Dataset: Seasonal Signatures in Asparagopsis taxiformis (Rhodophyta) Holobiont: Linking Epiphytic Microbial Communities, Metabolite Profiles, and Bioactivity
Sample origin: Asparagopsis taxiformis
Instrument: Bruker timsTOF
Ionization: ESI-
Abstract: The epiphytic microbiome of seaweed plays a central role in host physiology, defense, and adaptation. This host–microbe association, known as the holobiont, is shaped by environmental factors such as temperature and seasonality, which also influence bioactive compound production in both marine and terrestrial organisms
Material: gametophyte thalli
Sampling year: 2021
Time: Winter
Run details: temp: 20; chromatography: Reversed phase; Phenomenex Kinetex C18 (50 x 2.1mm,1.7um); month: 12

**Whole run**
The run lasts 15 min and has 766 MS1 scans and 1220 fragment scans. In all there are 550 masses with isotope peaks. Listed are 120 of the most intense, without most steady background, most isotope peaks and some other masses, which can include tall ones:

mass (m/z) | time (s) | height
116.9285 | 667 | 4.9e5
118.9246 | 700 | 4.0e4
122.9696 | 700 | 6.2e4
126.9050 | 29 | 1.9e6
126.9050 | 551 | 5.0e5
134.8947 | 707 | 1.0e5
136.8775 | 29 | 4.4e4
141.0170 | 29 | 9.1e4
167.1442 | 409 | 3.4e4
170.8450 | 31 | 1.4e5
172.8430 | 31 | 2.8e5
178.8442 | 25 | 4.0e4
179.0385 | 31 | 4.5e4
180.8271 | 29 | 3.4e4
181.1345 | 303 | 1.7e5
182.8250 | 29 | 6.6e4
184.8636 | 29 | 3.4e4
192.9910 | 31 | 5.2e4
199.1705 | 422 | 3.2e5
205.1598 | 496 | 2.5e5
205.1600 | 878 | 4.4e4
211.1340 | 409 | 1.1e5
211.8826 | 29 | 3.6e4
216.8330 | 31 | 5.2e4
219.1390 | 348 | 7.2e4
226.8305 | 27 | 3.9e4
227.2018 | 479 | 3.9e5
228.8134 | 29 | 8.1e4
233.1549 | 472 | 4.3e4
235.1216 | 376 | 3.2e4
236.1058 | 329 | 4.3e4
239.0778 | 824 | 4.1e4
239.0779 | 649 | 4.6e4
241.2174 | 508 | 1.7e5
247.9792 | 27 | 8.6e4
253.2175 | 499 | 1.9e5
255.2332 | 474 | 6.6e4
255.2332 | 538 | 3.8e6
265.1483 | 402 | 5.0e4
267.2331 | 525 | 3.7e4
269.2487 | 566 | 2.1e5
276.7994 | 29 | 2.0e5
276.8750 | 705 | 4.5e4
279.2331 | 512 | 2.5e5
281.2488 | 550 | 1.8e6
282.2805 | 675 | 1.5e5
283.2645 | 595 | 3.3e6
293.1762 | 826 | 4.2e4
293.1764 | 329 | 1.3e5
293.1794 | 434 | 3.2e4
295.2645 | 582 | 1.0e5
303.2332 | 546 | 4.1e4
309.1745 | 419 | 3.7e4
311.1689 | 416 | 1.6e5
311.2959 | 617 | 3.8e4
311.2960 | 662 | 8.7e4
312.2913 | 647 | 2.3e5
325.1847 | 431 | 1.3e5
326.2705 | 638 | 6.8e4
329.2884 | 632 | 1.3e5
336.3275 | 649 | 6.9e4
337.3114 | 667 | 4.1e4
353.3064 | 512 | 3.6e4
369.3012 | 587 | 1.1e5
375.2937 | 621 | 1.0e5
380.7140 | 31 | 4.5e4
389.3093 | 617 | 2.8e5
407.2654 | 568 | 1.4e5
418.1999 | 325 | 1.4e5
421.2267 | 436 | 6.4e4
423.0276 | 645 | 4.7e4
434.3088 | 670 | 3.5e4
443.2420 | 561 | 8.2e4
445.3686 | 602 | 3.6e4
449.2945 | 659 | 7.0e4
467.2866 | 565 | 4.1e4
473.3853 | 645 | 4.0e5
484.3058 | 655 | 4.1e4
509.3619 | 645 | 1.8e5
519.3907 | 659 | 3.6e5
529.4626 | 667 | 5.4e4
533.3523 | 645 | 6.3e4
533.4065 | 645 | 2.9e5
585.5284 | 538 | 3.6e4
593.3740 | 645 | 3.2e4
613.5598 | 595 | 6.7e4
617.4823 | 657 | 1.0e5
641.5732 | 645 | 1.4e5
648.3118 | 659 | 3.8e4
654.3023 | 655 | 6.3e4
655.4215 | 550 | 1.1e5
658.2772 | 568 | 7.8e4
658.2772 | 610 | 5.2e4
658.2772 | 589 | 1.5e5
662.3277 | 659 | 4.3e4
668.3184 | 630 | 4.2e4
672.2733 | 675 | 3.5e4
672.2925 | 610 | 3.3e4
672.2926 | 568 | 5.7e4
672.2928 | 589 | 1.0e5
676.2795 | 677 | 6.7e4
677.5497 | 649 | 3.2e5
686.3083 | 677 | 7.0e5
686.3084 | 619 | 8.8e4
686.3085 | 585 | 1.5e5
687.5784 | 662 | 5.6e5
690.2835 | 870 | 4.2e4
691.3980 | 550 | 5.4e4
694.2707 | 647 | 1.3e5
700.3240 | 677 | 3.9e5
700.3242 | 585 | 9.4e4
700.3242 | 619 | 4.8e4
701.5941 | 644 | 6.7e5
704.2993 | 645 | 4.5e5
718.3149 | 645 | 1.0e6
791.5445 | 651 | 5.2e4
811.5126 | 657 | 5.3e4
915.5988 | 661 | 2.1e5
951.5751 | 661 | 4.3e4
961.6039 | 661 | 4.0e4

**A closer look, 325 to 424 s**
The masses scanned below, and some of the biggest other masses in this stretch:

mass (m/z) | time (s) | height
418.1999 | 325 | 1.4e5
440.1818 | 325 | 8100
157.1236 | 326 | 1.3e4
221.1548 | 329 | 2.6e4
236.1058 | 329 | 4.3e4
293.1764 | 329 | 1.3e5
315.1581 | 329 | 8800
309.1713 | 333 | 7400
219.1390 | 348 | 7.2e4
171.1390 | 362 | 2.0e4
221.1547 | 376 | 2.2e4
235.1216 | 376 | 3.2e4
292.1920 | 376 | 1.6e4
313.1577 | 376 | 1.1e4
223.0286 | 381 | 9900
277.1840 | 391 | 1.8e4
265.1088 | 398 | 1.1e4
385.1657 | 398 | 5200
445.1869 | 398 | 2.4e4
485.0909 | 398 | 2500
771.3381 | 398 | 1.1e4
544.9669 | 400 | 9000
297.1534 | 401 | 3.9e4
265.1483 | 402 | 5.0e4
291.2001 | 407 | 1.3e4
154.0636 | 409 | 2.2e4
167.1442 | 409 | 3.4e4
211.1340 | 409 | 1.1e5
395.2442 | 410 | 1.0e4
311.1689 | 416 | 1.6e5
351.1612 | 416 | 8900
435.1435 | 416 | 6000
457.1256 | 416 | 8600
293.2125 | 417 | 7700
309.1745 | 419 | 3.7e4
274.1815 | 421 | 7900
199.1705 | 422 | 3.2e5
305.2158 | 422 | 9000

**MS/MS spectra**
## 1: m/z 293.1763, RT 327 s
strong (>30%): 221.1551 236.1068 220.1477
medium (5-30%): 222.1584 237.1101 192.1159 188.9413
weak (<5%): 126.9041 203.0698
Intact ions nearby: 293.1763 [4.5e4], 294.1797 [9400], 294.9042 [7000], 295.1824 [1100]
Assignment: The ion is C17H25O4-. This scan alone may not settle the call. Estimated probability 0.97.
Assigned peaks: 221.1551: C14H21O2- | 220.1477: C14H20O2-•

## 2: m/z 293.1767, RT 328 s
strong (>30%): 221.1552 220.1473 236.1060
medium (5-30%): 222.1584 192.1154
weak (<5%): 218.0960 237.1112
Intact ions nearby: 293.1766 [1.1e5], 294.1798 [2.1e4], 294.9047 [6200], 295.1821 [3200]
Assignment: Tentatively CC(C)(C)C1=CC(O)(CCC(=O)O)C=C(C(C)(C)C)C1=O or a related isomer (C17H26O4, [M-H]-). Estimated probability 0.51. Class: Prenol lipids.
Assigned peaks: 236.1060: C13H16O4-• | 221.1552: C14H21O2- | 220.1473: C14H20O2-•
Chance of each structure for C17H26O4 [M-H]-: 0.44 CC(C)(C)C1=CC(O)(CCC(=O)O)C=C(C(C)(C)C)C1=O | 0.10 2-(3,5-ditert-butyl-4-hydroxyphenoxy)propanoic acid, CC(Oc1cc(C(C)(C)C)c(O)c(C(C)(C)C)c1)C(=O)O | 0.46 none of these

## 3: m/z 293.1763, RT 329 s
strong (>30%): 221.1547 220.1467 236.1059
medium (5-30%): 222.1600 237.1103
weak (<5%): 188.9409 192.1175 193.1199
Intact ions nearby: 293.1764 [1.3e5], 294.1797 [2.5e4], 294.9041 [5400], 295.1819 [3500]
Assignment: Tentatively CC(C)(C)C1=CC(O)(CCC(=O)O)C=C(C(C)(C)C)C1=O or a related isomer (C17H26O4, [M-H]-). Estimated probability 0.51.
Assigned peaks: 236.1059: C13H16O4-• | 221.1547: C14H21O2- | 220.1467: C14H20O2-•
Chance of each structure for C17H26O4 [M-H]-: 0.44 CC(C)(C)C1=CC(O)(CCC(=O)O)C=C(C(C)(C)C)C1=O | 0.10 2-(3,5-ditert-butyl-4-hydroxyphenoxy)propanoic acid, CC(Oc1cc(C(C)(C)C)c(O)c(C(C)(C)C)c1)C(=O)O | 0.46 none of these

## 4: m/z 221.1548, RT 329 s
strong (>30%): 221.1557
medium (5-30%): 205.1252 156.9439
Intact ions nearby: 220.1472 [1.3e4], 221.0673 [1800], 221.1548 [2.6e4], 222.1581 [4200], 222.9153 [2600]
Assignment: Elutes with scan 2, which has this ion among its fragments, so it may be a piece formed before the scan. Going by this scan only: The ion is C14H21O2-. This scan alone may not settle the call.

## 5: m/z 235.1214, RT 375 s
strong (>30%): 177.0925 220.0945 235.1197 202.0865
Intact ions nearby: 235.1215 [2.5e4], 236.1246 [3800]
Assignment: Best ion formula, uncertain: C11H15N4O2-. This scan alone may not settle the call.

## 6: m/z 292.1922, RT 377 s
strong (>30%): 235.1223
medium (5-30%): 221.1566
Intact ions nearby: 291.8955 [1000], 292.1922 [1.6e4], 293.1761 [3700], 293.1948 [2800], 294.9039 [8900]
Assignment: C17H26NO3-; most likely C17H27NO3 as [M-H]-. No structure assigned. This scan alone may not settle the call. Estimated probability 0.91.
Assigned peaks: 235.1223: C13H17NO3-•

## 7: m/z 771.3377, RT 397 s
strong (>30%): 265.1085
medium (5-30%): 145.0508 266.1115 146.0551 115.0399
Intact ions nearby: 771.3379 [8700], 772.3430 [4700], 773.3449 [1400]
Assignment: Formula: undetermined. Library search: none.

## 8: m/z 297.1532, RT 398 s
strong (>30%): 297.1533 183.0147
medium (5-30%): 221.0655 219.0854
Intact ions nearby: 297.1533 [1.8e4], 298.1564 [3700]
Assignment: Best ion formula, uncertain: C16H25O3S-.

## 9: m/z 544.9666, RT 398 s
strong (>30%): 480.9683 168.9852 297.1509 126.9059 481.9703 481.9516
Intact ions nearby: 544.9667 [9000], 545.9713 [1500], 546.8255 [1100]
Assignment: Likely inorganic or metal-containing ion. This scan alone may not settle the call. Estimated probability 0.78.

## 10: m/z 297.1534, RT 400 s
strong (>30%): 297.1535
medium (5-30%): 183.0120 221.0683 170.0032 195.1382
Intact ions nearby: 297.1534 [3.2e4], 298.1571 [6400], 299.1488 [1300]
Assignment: Best ion formula, uncertain: C16H25O3S-. Estimated probability 0.56.
Assigned peaks: 297.1535: C16H25O3S- precursor | 195.1382: C12H19O2- | 183.0120: C8H7O3S-
Chance of each structure for C16H26O3S [M-H]-: 0.28 4-(7-methylnonyl)benzenesulfonic acid, CCC(C)CCCCCCc1ccc(S(=O)(=O)O)cc1 | 0.05 4-decylbenzenesulfonic acid, CCCCCCCCCCc1ccc(S(=O)(=O)O)cc1 | 0.67 none of these

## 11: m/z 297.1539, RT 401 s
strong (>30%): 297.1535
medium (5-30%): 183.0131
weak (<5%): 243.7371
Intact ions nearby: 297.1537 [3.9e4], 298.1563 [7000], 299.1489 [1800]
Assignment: C16H25O3S-; most likely C16H26O3S as [M-H]-. No structure assigned. Estimated probability 0.93. Class: Benzene and substituted derivatives. This scan alone may not settle the call.
Assigned peaks: 297.1535: C16H25O3S- precursor | 183.0131: C8H7O3S-
Chance of each structure for C16H26O3S [M-H]-: 0.17 4-decan-3-ylbenzenesulfonic acid, CCCCCCCC(CC)c1ccc(S(=O)(=O)O)cc1 | 0.06 4-decan-2-ylbenzenesulfonic acid, CCCCCCCCC(C)c1ccc(S(=O)(=O)O)cc1 | 0.04 4-decylbenzenesulfonic acid, CCCCCCCCCCc1ccc(S(=O)(=O)O)cc1 | 0.04 4-decan-5-ylbenzenesulfonic acid, CCCCCC(CCCC)c1ccc(S(=O)(=O)O)cc1 | 0.03 C10-LAS, CCCCCCC(CCC)c1ccc(S(=O)(=O)O)cc1 | 0.66 none of these

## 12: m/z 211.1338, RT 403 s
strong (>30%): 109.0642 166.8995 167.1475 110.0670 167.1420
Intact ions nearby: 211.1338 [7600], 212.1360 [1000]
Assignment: C12H19O3-; most likely C12H20O3 as [M-H]-. No structure assigned. Some main peaks are unassigned, so the spectrum may be mixed.

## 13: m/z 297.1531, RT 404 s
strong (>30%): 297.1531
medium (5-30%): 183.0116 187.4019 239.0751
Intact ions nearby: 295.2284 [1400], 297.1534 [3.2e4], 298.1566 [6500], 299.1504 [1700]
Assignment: C16H25O3S-; most likely C16H26O3S as [M-H]-. No structure assigned. Estimated probability 0.92. Class: Benzene and substituted derivatives. This scan alone may not settle the call.
Assigned peaks: 297.1531: C16H25O3S- precursor | 239.0751: C12H15O3S- | 183.0116: C8H7O3S-
Chance of each structure for C16H26O3S [M-H]-: 0.12 4-decan-5-ylbenzenesulfonic acid, CCCCCC(CCCC)c1ccc(S(=O)(=O)O)cc1 | 0.04 4-decan-3-ylbenzenesulfonic acid, CCCCCCCC(CC)c1ccc(S(=O)(=O)O)cc1 | 0.03 C10-LAS, CCCCCCC(CCC)c1ccc(S(=O)(=O)O)cc1 | 0.81 none of these

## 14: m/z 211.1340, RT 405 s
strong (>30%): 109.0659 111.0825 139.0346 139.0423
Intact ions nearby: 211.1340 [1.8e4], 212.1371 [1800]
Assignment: The ion is C12H19O3-. This scan alone may not settle the call. Estimated probability 0.94.
Assigned peaks: 111.0825: C7H11O- | 109.0659: C7H9O-
Chance of each structure for C12H20O3 [M-H]-: 0.11 3-butan-2-yl-3-(2-methylpropyl)oxolane-2,5-dione, CCC(C)C1(CC(C)C)CC(=O)OC1=O | 0.89 none of these

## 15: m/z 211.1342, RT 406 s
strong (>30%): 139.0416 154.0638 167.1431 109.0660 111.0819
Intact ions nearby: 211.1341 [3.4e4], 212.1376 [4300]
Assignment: C12H19O3-; most likely C12H20O3 as [M-H]-. No structure assigned. Estimated probability 0.98.
Assigned peaks: 154.0638: C8H10O3-• | 111.0819: C7H11O- | 109.0660: C7H9O-
Chance of each structure for C12H20O3 [M-H]-: 0.06 2-tert-butyl-5,5-dimethyl-4-oxohex-2-enoic acid, CC(C)(C)C(=O)C=C(C(=O)O)C(C)(C)C | 0.06 3,3-bis(2-methylpropyl)oxolane-2,5-dione, CC(C)CC1(CC(C)C)CC(=O)OC1=O | 0.06 3,5-ditert-butyl-5-hydroxyfuran-2-one, CC(C)(C)C1=CC(O)(C(C)(C)C)OC1=O | 0.03 3,4-ditert-butyloxolane-2,5-dione, CC(C)(C)C1C(=O)OC(=O)C1C(C)(C)C | 0.79 none of these

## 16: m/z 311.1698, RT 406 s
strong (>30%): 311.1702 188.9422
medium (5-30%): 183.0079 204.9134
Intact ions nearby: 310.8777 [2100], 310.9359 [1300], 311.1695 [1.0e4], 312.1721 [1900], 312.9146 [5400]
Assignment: The ion is C17H27O3S-. This scan alone may not settle the call.

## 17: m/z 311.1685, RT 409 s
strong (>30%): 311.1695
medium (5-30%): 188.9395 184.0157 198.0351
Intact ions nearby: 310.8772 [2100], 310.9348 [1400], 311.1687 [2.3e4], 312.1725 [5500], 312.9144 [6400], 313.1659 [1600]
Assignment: Best ion formula, uncertain: C17H27O3S-. This scan alone may not settle the call.

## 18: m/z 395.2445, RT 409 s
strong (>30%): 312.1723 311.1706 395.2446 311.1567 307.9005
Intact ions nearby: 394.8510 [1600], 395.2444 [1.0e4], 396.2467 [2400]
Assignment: Best ion formula, uncertain: C22H35O6-. Some main peaks are unassigned, so the spectrum may be mixed.

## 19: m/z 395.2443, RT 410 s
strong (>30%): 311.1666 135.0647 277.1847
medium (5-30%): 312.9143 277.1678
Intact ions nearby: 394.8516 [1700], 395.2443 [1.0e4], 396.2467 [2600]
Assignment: Best ion formula, uncertain: C22H35O6-. This scan alone may not settle the call.

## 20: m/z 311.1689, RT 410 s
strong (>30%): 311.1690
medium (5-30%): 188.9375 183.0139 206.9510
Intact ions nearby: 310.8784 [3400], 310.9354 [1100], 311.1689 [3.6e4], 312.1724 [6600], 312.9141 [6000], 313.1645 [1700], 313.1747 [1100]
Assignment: The ion is C17H27O3S-. This scan alone may not settle the call.

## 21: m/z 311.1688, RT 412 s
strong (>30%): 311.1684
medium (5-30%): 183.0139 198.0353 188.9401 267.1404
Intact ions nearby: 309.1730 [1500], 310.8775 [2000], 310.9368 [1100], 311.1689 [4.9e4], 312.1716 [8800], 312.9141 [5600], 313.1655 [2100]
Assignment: The ion is C17H27O3S-. This scan alone may not settle the call.

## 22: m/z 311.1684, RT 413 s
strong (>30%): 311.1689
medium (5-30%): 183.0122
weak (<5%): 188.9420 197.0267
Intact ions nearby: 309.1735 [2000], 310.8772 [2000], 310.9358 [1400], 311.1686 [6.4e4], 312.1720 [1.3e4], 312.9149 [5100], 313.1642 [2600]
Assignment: The ion is C17H27O3S-. This scan alone may not settle the call.

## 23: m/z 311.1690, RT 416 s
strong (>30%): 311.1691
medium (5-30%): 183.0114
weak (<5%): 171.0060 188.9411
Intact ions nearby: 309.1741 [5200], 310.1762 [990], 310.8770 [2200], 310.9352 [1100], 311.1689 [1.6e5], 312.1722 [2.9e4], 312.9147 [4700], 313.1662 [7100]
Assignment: C17H27O3S-; most likely C17H28O3S as [M-H]-. No structure assigned. Estimated probability 0.82.
Assigned peaks: 311.1691: C17H27O3S- precursor | 183.0114: C8H7O3S-
Chance of each structure for C17H28O3S [M-H]-: 0.29 C11-LAS, CCCCCCC(CCCC)c1ccc(S(=O)(=O)O)cc1 | 0.10 4-undecan-3-ylbenzenesulfonic acid, CCCCCCCCC(CC)c1ccc(S(=O)(=O)O)cc1 | 0.05 4-undecylbenzenesulfonic acid, CCCCCCCCCCCc1ccc(S(=O)(=O)O)cc1 | 0.56 none of these

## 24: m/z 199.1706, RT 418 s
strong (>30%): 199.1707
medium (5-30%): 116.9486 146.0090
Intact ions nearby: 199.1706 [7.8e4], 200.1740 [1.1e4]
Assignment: The ion is C12H23O2-. This scan alone may not settle the call.

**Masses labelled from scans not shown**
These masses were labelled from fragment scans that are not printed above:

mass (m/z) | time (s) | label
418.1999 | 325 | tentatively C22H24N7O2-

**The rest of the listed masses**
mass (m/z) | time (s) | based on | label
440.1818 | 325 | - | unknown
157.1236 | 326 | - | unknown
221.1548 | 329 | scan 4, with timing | C14H21O2-, probably an in-source fragment of the molecule that gives 293.1764 (tentatively CC(C)(C)C1=CC(O)(CCC(=O)O)C=C(C(C)(C)C)C1=O or an isomer), usually a lab contaminant
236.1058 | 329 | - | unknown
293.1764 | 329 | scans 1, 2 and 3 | tentatively CC(C)(C)C1=CC(O)(CCC(=O)O)C=C(C(C)(C)C)C1=O or an isomer, C17H26O4 [M-H]-, usually a lab contaminant
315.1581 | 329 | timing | probably [M+Na-2H]- of the molecule that gives 293.1764 (tentatively CC(C)(C)C1=CC(O)(CCC(=O)O)C=C(C(C)(C)C)C1=O or an isomer), usually a lab contaminant
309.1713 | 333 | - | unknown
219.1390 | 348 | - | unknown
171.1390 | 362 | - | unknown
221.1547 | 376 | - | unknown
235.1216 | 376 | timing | probably an in-source fragment of the molecule that gives 292.1920 (C17H27NO3)
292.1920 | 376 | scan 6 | probably C17H27NO3 [M-H]-
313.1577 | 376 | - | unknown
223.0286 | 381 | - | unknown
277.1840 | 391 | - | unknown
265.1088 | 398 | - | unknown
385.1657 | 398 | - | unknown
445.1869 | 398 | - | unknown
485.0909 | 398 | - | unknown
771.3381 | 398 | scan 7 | unknown
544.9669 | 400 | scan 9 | probably an inorganic or metal-containing ion
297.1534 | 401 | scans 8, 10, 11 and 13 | probably C16H26O3S [M-H]-
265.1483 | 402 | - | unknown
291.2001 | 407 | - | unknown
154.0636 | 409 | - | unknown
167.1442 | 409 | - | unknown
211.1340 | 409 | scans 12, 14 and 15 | probably C12H20O3 [M-H]- (the spectrum may be mixed)
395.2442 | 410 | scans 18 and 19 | tentatively C22H35O6- (the spectrum may be mixed)
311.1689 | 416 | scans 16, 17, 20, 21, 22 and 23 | probably C17H28O3S [M-H]-
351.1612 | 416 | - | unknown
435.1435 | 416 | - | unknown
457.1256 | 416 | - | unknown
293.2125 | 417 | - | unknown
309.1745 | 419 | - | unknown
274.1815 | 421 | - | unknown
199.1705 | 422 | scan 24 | probably C12H23O2-
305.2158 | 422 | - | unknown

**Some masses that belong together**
- At 329 s, 3 masses probably come from one molecule, tentatively CC(C)(C)C1=CC(O)(CCC(=O)O)C=C(C(C)(C)C)C1=O or an isomer (C17H26O4), usually a lab contaminant: 293.1764 [M-H]-, 315.1581 [M+Na-2H]- and 221.1548 fragment.
- At 376 s, 2 masses probably come from one molecule, C17H27NO3: 292.1920 [M-H]- and 235.1216 fragment.